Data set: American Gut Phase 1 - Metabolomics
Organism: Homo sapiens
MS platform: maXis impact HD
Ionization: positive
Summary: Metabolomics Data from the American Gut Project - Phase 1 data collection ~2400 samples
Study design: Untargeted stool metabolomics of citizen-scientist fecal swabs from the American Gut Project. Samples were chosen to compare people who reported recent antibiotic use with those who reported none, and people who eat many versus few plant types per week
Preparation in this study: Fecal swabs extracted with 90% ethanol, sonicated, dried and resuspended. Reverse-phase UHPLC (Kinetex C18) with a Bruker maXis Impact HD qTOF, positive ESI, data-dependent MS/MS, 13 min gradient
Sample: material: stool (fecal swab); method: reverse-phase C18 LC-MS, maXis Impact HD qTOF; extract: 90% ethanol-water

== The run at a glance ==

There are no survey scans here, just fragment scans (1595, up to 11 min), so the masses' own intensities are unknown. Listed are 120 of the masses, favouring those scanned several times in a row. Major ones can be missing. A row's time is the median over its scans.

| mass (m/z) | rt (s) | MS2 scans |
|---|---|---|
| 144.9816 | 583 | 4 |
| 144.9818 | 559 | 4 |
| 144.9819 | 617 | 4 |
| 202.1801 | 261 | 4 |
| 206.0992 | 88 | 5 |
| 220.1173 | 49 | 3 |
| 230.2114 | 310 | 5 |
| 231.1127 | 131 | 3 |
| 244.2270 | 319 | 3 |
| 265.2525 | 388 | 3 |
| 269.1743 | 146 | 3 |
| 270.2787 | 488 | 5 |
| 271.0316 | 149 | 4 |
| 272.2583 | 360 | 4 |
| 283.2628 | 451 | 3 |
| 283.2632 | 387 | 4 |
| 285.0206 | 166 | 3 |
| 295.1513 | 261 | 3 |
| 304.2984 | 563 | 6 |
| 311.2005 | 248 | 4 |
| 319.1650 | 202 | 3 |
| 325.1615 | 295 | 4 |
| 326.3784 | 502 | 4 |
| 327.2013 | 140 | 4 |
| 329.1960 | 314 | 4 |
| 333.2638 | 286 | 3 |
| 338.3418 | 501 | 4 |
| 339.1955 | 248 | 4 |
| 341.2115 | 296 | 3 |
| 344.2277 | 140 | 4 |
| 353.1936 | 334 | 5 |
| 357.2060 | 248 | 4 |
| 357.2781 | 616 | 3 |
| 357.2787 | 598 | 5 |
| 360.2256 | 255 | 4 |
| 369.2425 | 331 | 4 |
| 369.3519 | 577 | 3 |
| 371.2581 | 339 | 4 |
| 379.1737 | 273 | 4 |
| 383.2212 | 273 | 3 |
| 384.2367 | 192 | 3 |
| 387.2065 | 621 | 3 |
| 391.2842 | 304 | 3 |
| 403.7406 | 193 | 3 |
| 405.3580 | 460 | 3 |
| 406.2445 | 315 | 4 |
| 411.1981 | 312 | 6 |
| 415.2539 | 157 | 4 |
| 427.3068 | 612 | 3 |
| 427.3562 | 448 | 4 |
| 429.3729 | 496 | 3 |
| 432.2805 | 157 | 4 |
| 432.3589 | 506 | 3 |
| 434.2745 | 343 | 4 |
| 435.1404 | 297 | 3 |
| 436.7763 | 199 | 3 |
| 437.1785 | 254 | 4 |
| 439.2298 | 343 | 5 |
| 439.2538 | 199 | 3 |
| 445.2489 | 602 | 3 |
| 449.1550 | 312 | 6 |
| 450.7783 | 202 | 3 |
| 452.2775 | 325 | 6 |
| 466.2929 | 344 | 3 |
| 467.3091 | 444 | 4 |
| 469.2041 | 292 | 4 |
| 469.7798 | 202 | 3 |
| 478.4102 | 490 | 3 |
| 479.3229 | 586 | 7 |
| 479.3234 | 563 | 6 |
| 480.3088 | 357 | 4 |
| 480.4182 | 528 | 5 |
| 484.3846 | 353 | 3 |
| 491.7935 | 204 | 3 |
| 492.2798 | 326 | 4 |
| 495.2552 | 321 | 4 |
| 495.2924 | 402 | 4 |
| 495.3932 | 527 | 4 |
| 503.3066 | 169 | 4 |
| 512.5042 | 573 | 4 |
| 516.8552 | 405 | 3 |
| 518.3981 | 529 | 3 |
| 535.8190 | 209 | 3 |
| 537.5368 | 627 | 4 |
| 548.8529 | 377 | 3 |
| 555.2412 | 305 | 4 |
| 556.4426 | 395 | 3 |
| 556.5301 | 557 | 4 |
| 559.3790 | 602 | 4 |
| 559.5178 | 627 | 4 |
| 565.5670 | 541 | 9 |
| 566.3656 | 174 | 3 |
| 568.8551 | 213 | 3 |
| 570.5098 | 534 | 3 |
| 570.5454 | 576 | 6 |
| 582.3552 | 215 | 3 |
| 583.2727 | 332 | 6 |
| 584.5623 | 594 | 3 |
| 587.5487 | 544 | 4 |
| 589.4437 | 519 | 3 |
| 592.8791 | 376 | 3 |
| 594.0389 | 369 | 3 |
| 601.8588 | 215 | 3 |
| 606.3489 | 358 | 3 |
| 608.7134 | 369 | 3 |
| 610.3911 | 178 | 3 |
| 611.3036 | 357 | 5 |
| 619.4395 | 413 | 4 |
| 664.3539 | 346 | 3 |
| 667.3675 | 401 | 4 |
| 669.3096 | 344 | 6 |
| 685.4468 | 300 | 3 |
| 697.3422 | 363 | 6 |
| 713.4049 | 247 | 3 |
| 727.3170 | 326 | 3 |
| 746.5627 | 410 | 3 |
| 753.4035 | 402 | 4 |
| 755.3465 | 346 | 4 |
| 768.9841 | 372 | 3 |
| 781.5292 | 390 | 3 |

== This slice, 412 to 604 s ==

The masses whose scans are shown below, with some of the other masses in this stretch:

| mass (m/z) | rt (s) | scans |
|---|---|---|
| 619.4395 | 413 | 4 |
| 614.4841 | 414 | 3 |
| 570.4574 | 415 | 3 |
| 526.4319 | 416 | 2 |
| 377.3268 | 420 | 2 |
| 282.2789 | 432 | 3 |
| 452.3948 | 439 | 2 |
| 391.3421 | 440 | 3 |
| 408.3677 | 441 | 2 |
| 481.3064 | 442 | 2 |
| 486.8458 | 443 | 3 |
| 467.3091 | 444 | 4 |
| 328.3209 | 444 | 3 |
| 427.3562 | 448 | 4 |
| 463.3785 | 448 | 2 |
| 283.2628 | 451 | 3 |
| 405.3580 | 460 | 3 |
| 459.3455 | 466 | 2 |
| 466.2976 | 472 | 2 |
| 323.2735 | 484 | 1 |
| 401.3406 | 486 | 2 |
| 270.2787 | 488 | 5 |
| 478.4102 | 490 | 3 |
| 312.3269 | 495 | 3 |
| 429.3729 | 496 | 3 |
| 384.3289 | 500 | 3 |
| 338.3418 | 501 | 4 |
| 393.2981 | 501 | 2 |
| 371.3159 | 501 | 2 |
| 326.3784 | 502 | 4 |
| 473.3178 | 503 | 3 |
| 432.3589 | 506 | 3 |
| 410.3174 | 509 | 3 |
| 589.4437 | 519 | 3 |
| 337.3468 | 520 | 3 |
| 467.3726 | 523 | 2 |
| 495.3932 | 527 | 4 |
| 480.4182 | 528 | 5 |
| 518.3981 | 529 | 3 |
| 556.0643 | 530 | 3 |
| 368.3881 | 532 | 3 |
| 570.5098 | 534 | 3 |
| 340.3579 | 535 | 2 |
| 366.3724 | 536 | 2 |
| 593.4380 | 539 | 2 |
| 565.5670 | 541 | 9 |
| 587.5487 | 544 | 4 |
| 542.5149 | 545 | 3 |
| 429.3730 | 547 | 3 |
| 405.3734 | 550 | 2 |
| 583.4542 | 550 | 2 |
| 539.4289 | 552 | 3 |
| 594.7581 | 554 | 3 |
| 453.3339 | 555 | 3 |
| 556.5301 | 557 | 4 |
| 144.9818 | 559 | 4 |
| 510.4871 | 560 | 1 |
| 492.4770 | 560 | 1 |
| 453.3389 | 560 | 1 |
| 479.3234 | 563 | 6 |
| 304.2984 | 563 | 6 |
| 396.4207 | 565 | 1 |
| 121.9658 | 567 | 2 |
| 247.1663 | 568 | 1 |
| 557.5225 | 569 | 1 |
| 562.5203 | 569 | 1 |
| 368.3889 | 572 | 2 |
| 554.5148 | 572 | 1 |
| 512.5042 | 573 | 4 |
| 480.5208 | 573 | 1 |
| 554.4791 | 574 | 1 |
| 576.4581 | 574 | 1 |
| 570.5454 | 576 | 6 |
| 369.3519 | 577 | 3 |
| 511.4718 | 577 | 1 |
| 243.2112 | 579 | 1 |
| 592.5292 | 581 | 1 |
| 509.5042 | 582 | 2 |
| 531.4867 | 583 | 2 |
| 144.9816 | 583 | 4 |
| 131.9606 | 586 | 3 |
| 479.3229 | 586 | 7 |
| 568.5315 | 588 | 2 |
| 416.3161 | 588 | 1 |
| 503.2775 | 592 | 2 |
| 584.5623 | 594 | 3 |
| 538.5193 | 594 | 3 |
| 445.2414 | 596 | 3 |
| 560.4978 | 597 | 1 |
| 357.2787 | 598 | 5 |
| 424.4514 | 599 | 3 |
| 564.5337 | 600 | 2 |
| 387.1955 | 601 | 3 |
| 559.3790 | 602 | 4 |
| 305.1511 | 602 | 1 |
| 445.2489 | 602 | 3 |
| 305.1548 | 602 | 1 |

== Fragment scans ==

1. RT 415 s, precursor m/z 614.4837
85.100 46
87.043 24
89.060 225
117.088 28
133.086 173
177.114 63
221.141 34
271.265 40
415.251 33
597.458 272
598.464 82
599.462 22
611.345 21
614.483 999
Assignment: Composition C31H68NO10+; not identified further.
Peak formulas, by exact mass: m/z 614.483 C31H68NO10+ precursor; m/z 597.458 C31H65O10+ (NH3 lost); m/z 415.251 C18H39O10+; m/z 221.141 C13H19NO2+•; m/z 177.114 C11H15NO+•; m/z 133.086 C6H13O3+; m/z 89.060 C4H9O2+; m/z 87.043 C4H7O2+; m/z 85.100 C6H13+

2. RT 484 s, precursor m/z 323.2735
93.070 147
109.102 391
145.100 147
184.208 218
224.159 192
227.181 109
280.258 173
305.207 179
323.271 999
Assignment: Best ion formula, uncertain: C24H35+. May be an in-source fragment.

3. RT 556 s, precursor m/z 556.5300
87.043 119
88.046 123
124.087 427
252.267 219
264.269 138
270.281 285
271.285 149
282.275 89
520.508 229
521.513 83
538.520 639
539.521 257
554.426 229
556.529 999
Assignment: Ion C34H70NO4+, likely [M+H]+ of C34H69NO4; structure open. Class: Sphingolipids.
Peak formulas, by exact mass: m/z 556.529 C34H70NO4+ precursor; m/z 538.520 C34H68NO3+ (H2O lost); m/z 520.508 C34H66NO2+ (2 H2O lost); m/z 264.269 C18H34N+; m/z 252.267 C17H34N+

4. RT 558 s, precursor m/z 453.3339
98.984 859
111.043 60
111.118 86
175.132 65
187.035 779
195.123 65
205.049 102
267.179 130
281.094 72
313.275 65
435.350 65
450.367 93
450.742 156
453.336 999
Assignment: Best ion formula, uncertain: C30H45O3+. This scan alone may not settle the call. Some main peaks are unassigned, so the spectrum may be mixed.

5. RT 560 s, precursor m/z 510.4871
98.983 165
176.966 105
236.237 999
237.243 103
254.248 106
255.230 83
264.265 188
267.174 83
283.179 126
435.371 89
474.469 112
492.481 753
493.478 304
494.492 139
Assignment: Probably Cer 32:1;O2, C32H63NO3, as [M+H]+.

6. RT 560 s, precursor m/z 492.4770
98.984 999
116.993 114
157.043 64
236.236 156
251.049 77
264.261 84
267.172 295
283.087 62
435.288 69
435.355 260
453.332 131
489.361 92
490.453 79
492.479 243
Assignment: Comes out with scan 5, and together they fit one molecule, C32H63NO3, as [M+H]+ there and [M+H-H2O]+ here. That would make the ion C32H62NO2+.

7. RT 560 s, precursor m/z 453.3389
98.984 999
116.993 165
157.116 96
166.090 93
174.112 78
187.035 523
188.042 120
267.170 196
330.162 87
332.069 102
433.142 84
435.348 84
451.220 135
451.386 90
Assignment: Best ion formula, uncertain: C30H45O3+. This scan alone may not settle the call. Some main peaks are unassigned, so the spectrum may be mixed.

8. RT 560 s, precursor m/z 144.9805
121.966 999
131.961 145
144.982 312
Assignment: Likely inorganic or metal-containing ion.

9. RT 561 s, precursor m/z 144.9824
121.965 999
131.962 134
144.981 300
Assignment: Best ion formula, uncertain: C2H7ClO3P+. This scan alone may not settle the call. Some main peaks are unassigned, so the spectrum may be mixed.

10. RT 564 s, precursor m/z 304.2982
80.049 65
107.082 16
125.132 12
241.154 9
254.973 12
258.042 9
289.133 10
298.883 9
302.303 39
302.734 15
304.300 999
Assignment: Composition C21H38N+; not identified further. This scan alone may not settle the call.

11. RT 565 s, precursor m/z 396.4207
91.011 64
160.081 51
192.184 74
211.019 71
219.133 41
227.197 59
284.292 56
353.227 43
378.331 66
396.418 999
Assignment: Best ion formula, uncertain: C26H54NO+. This scan alone may not settle the call.

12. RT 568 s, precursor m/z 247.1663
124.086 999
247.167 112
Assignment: Best ion formula, uncertain: C12H19N6+.
Peak formulas, by exact mass: m/z 247.167 C12H19N6+ precursor; m/z 124.086 C6H10N3+

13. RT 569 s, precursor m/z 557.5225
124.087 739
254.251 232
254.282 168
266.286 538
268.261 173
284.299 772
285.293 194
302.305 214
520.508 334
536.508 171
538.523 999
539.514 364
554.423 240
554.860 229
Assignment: Best ion formula, uncertain: C33H69N2O4+.

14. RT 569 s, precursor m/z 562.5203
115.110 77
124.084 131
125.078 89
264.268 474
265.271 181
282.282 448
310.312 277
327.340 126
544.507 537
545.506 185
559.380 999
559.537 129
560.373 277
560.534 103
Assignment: Composition C36H68NO3+; not identified further.

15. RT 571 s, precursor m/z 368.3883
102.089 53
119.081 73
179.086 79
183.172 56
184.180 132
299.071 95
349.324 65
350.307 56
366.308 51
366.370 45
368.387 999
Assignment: Best ion formula, uncertain: C24H50NO+. This scan alone may not settle the call.

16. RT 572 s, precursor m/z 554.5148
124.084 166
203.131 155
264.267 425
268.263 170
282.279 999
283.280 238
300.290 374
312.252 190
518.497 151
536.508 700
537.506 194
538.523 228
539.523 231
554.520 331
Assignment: Ion C34H68NO4+, likely [M+H]+ of C34H67NO4; structure open. Class: Sphingolipids.
Peak formulas, by exact mass: m/z 312.252 C18H34NO3+; m/z 300.290 C18H38NO2+; m/z 282.279 C18H36NO+; m/z 268.263 C17H34NO+; m/z 264.267 C18H34N+

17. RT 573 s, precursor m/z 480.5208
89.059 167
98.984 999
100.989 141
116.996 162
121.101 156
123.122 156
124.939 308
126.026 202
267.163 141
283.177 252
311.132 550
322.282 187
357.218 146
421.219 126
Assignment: Small ions: 121.101 C9H13+, 89.059 C4H9O2+. Possible markers: 89.059 (polyethylene glycol unit).

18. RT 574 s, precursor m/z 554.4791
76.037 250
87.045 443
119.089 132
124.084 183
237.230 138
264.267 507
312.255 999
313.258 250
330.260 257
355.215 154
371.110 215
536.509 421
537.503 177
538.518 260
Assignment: Best ion formula, uncertain: C33H64NO5+.

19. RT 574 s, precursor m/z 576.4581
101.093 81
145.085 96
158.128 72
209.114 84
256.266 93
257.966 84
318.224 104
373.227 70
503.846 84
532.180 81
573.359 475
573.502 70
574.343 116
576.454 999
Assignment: Best ion formula, uncertain: C33H63NNaO5+. Another ion of the same compound would help confirm this.

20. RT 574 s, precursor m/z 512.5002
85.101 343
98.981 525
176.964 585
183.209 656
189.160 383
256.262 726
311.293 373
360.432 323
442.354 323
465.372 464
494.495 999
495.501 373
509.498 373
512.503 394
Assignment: Best ion formula, uncertain: C32H66NO3+. This scan alone may not settle the call. Some main peaks are unassigned, so the spectrum may be mixed.

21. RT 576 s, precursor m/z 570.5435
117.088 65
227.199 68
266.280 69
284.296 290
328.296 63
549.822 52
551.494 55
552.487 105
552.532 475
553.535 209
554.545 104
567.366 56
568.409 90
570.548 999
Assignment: Tentatively the lipid Cer 35:0;O3 (C35H71NO4, [M+H]+).

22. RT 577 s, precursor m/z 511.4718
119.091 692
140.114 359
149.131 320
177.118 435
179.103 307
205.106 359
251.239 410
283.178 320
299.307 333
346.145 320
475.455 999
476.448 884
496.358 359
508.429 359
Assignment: Best ion formula, uncertain: C32H63O4+. This scan alone may not settle the call. Some main peaks are unassigned, so the spectrum may be mixed.

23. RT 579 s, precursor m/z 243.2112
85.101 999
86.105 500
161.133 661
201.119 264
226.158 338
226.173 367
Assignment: Best ion formula, uncertain: C18H27+. May be an in-source fragment.

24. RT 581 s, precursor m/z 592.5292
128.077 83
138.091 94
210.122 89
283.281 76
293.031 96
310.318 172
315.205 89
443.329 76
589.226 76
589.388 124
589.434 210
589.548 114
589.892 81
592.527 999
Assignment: Best ion formula, uncertain: C37H70NO4+. This scan alone may not settle the call.

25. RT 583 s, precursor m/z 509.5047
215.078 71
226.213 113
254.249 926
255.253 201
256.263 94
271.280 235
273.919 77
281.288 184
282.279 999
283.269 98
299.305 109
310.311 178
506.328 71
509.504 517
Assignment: Best ion formula, uncertain: C32H65N2O2+.

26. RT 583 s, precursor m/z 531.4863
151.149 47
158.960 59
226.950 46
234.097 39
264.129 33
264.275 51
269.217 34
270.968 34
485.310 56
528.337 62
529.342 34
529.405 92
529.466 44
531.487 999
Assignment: Best ion formula, uncertain: C32H64N2NaO2+. Another ion of the same compound would help confirm this.

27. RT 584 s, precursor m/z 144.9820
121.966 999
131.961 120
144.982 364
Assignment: Likely inorganic or metal-containing ion.

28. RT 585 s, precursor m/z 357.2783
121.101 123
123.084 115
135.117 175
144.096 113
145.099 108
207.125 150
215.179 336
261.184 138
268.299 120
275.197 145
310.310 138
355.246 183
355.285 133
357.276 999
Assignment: Best ion formula, uncertain: C24H37O2+.

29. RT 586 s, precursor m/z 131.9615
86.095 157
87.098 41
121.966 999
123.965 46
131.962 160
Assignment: Likely inorganic or metal-containing ion.

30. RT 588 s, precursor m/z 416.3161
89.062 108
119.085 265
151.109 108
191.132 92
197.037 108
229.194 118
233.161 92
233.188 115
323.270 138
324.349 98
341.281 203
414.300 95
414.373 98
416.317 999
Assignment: Composition C26H42NO3+; not identified further.

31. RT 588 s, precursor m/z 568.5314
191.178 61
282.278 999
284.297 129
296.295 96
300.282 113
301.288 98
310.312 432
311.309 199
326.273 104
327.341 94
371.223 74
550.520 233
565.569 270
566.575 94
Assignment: Ion C35H70NO4+, likely [M+H]+ of C35H69NO4; structure open.
Peak formulas, by exact mass: m/z 550.520 C35H68NO3+ (H2O lost); m/z 301.288 C22H37+; m/z 300.282 C22H36+•; m/z 296.295 C19H38NO+; m/z 282.278 C18H36NO+

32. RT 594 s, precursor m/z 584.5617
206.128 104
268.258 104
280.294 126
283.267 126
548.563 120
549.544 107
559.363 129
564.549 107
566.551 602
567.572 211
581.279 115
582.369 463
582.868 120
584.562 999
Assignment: Best ion formula, uncertain: C36H74NO4+.

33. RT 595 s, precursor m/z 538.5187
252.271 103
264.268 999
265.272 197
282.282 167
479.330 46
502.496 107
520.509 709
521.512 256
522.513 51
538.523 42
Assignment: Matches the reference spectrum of Cer 18:1;O2/16:0: C34H67NO3, ion [M+H]+. Double-bond positions are not determined. Class: ceramide.
Peak formulas, by exact mass: m/z 538.523 C34H68NO3+ precursor; m/z 520.509 C34H66NO2+ (H2O lost); m/z 502.496 C34H64NO+ (2 H2O lost); m/z 264.268 C18H34N+

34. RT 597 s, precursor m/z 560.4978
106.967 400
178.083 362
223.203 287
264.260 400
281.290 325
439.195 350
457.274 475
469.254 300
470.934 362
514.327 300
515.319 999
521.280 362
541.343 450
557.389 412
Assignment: Comes out with scan 33, and the two masses fit one molecule, C34H67NO3, as [M+H]+ there and [M+Na]+ here. So this ion is probably C34H67NNaO3+.

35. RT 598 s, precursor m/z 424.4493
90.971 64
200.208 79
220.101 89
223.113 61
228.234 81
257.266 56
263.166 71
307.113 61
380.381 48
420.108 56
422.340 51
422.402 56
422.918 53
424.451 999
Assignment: Best ion formula, uncertain: C28H58NO+. This scan alone may not settle the call.

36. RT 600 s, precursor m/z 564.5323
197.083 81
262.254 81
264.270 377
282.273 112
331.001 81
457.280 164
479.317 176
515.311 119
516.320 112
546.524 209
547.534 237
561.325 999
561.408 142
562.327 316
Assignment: Composition C36H70NO3+; not identified further. This scan alone may not settle the call. Some main peaks are unassigned, so the spectrum may be mixed.

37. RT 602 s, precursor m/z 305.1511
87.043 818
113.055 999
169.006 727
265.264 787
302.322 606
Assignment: Best ion formula, uncertain: C16H22ClN4+. This scan alone may not settle the call.

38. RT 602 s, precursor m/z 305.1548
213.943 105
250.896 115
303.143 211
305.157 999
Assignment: Best ion formula, uncertain: C16H22ClN4+. This scan alone may not settle the call.

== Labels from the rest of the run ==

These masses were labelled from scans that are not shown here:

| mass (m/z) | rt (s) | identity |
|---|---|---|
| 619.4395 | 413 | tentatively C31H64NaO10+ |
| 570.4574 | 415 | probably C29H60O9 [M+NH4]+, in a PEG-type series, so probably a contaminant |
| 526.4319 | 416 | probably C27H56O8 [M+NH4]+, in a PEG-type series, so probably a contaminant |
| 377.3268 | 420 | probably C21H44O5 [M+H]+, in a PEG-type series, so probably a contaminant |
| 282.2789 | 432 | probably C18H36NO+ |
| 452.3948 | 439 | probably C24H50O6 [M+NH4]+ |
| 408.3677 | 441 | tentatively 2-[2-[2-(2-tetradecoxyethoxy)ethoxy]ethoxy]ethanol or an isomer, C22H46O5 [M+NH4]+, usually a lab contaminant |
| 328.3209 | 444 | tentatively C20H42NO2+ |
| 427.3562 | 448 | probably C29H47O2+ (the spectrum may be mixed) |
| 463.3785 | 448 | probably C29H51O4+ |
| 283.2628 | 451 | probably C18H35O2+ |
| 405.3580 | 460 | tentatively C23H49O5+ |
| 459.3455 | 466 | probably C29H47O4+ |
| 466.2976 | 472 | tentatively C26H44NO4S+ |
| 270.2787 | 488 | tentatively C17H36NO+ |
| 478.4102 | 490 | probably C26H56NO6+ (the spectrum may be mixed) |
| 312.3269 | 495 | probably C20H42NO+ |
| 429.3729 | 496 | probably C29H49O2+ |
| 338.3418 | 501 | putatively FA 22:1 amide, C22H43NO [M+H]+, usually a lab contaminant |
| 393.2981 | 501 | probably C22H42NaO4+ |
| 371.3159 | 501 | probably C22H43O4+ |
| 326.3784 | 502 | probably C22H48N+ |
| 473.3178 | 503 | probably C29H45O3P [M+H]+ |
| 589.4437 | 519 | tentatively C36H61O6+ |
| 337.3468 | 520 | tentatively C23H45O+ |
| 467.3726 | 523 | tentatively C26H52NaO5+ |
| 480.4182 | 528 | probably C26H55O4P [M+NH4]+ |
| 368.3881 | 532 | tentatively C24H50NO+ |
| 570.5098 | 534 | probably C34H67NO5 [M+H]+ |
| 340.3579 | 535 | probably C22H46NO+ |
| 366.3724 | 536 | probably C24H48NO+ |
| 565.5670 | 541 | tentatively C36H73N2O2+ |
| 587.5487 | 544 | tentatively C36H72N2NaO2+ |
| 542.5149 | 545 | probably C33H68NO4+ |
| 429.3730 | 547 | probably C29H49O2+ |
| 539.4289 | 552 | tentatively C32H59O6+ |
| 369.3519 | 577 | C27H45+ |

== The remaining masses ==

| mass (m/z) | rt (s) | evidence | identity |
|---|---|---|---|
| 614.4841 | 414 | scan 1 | C31H68NO10+, in a PEG-type series, so probably a contaminant |
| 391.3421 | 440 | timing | probably [M+H]+ of the molecule that gives 408.3677 (C22H46O5), usually a lab contaminant |
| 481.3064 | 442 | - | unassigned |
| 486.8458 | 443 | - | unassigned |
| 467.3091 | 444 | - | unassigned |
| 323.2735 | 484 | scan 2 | tentatively C24H35+ |
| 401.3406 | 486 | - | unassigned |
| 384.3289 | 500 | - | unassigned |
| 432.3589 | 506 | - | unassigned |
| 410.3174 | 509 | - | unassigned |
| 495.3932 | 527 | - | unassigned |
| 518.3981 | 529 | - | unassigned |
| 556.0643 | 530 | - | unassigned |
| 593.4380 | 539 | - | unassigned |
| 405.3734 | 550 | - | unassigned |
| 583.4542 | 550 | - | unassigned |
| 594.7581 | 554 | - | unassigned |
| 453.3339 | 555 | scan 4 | tentatively C30H45O3+ (the spectrum may be mixed) |
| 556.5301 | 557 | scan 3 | probably C34H69NO4 [M+H]+ |
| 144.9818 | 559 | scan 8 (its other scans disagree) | probably an inorganic or metal-containing ion |
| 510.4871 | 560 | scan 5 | likely Cer 32:1;O2, C32H63NO3 [M+H]+ |
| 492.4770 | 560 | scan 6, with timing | probably [M+H-H2O]+ of the molecule that gives 510.4871 (likely Cer 32:1;O2) |
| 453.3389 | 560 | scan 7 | tentatively C30H45O3+ (the spectrum may be mixed) |
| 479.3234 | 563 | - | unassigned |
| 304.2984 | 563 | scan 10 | probably C21H38N+ |
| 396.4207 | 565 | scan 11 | tentatively C26H54NO+ |
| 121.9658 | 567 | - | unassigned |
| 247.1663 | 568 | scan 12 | tentatively C12H19N6+ |
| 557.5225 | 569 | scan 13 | tentatively C33H69N2O4+ |
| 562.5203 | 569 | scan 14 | probably C36H68NO3+ |
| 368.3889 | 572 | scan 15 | tentatively C24H50NO+ |
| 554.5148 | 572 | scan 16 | probably C34H67NO4 [M+H]+ |
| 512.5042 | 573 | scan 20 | tentatively C32H66NO3+ (the spectrum may be mixed) |
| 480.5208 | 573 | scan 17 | unassigned |
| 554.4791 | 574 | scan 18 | tentatively C33H64NO5+ |
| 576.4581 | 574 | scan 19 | tentatively C33H63NNaO5+ |
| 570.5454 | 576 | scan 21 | tentatively Cer 35:0;O3, C35H71NO4 [M+H]+ |
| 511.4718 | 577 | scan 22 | tentatively C32H63O4+ (the spectrum may be mixed) |
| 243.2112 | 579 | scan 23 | tentatively C18H27+ |
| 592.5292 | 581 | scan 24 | tentatively C37H70NO4+ |
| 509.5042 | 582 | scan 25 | tentatively C32H65N2O2+ |
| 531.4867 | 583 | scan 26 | tentatively C32H64N2NaO2+ |
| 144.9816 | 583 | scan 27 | probably an inorganic or metal-containing ion |
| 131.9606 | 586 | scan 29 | probably an inorganic or metal-containing ion |
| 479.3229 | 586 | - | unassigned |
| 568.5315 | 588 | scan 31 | probably C35H69NO4 [M+H]+ |
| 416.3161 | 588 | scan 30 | probably C26H42NO3+ |
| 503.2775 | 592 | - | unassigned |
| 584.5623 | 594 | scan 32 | tentatively C36H74NO4+ |
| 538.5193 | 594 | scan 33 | putatively Cer 18:1;O2/16:0, C34H67NO3 [M+H]+ |
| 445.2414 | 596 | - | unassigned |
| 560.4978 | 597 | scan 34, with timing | probably [M+Na]+ of the molecule that gives 538.5193 (putatively Cer 18:1;O2/16:0) |
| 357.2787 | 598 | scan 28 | tentatively C24H37O2+ |
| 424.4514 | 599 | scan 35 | tentatively C28H58NO+ |
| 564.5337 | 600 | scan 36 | probably C36H70NO3+ (the spectrum may be mixed) |
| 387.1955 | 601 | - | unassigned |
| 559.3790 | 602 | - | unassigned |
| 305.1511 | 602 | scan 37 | tentatively C16H22ClN4+ |
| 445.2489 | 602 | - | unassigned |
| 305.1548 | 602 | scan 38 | tentatively C16H22ClN4+ |

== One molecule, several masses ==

- At 441 s, 2 masses probably come from one molecule, tentatively 2-[2-[2-(2-tetradecoxyethoxy)ethoxy]ethoxy]ethanol or an isomer (C22H46O5), usually a lab contaminant: 408.3677 [M+NH4]+ and 391.3421 [M+H]+.
- At 560 s, 2 masses probably come from one molecule, likely Cer 32:1;O2 (C32H63NO3): 510.4871 [M+H]+ and 492.4770 [M+H-H2O]+.
- At 594 s, 2 masses probably come from one molecule, putatively Cer 18:1;O2/16:0 (C34H67NO3): 538.5193 [M+H]+ and 560.4978 [M+Na]+.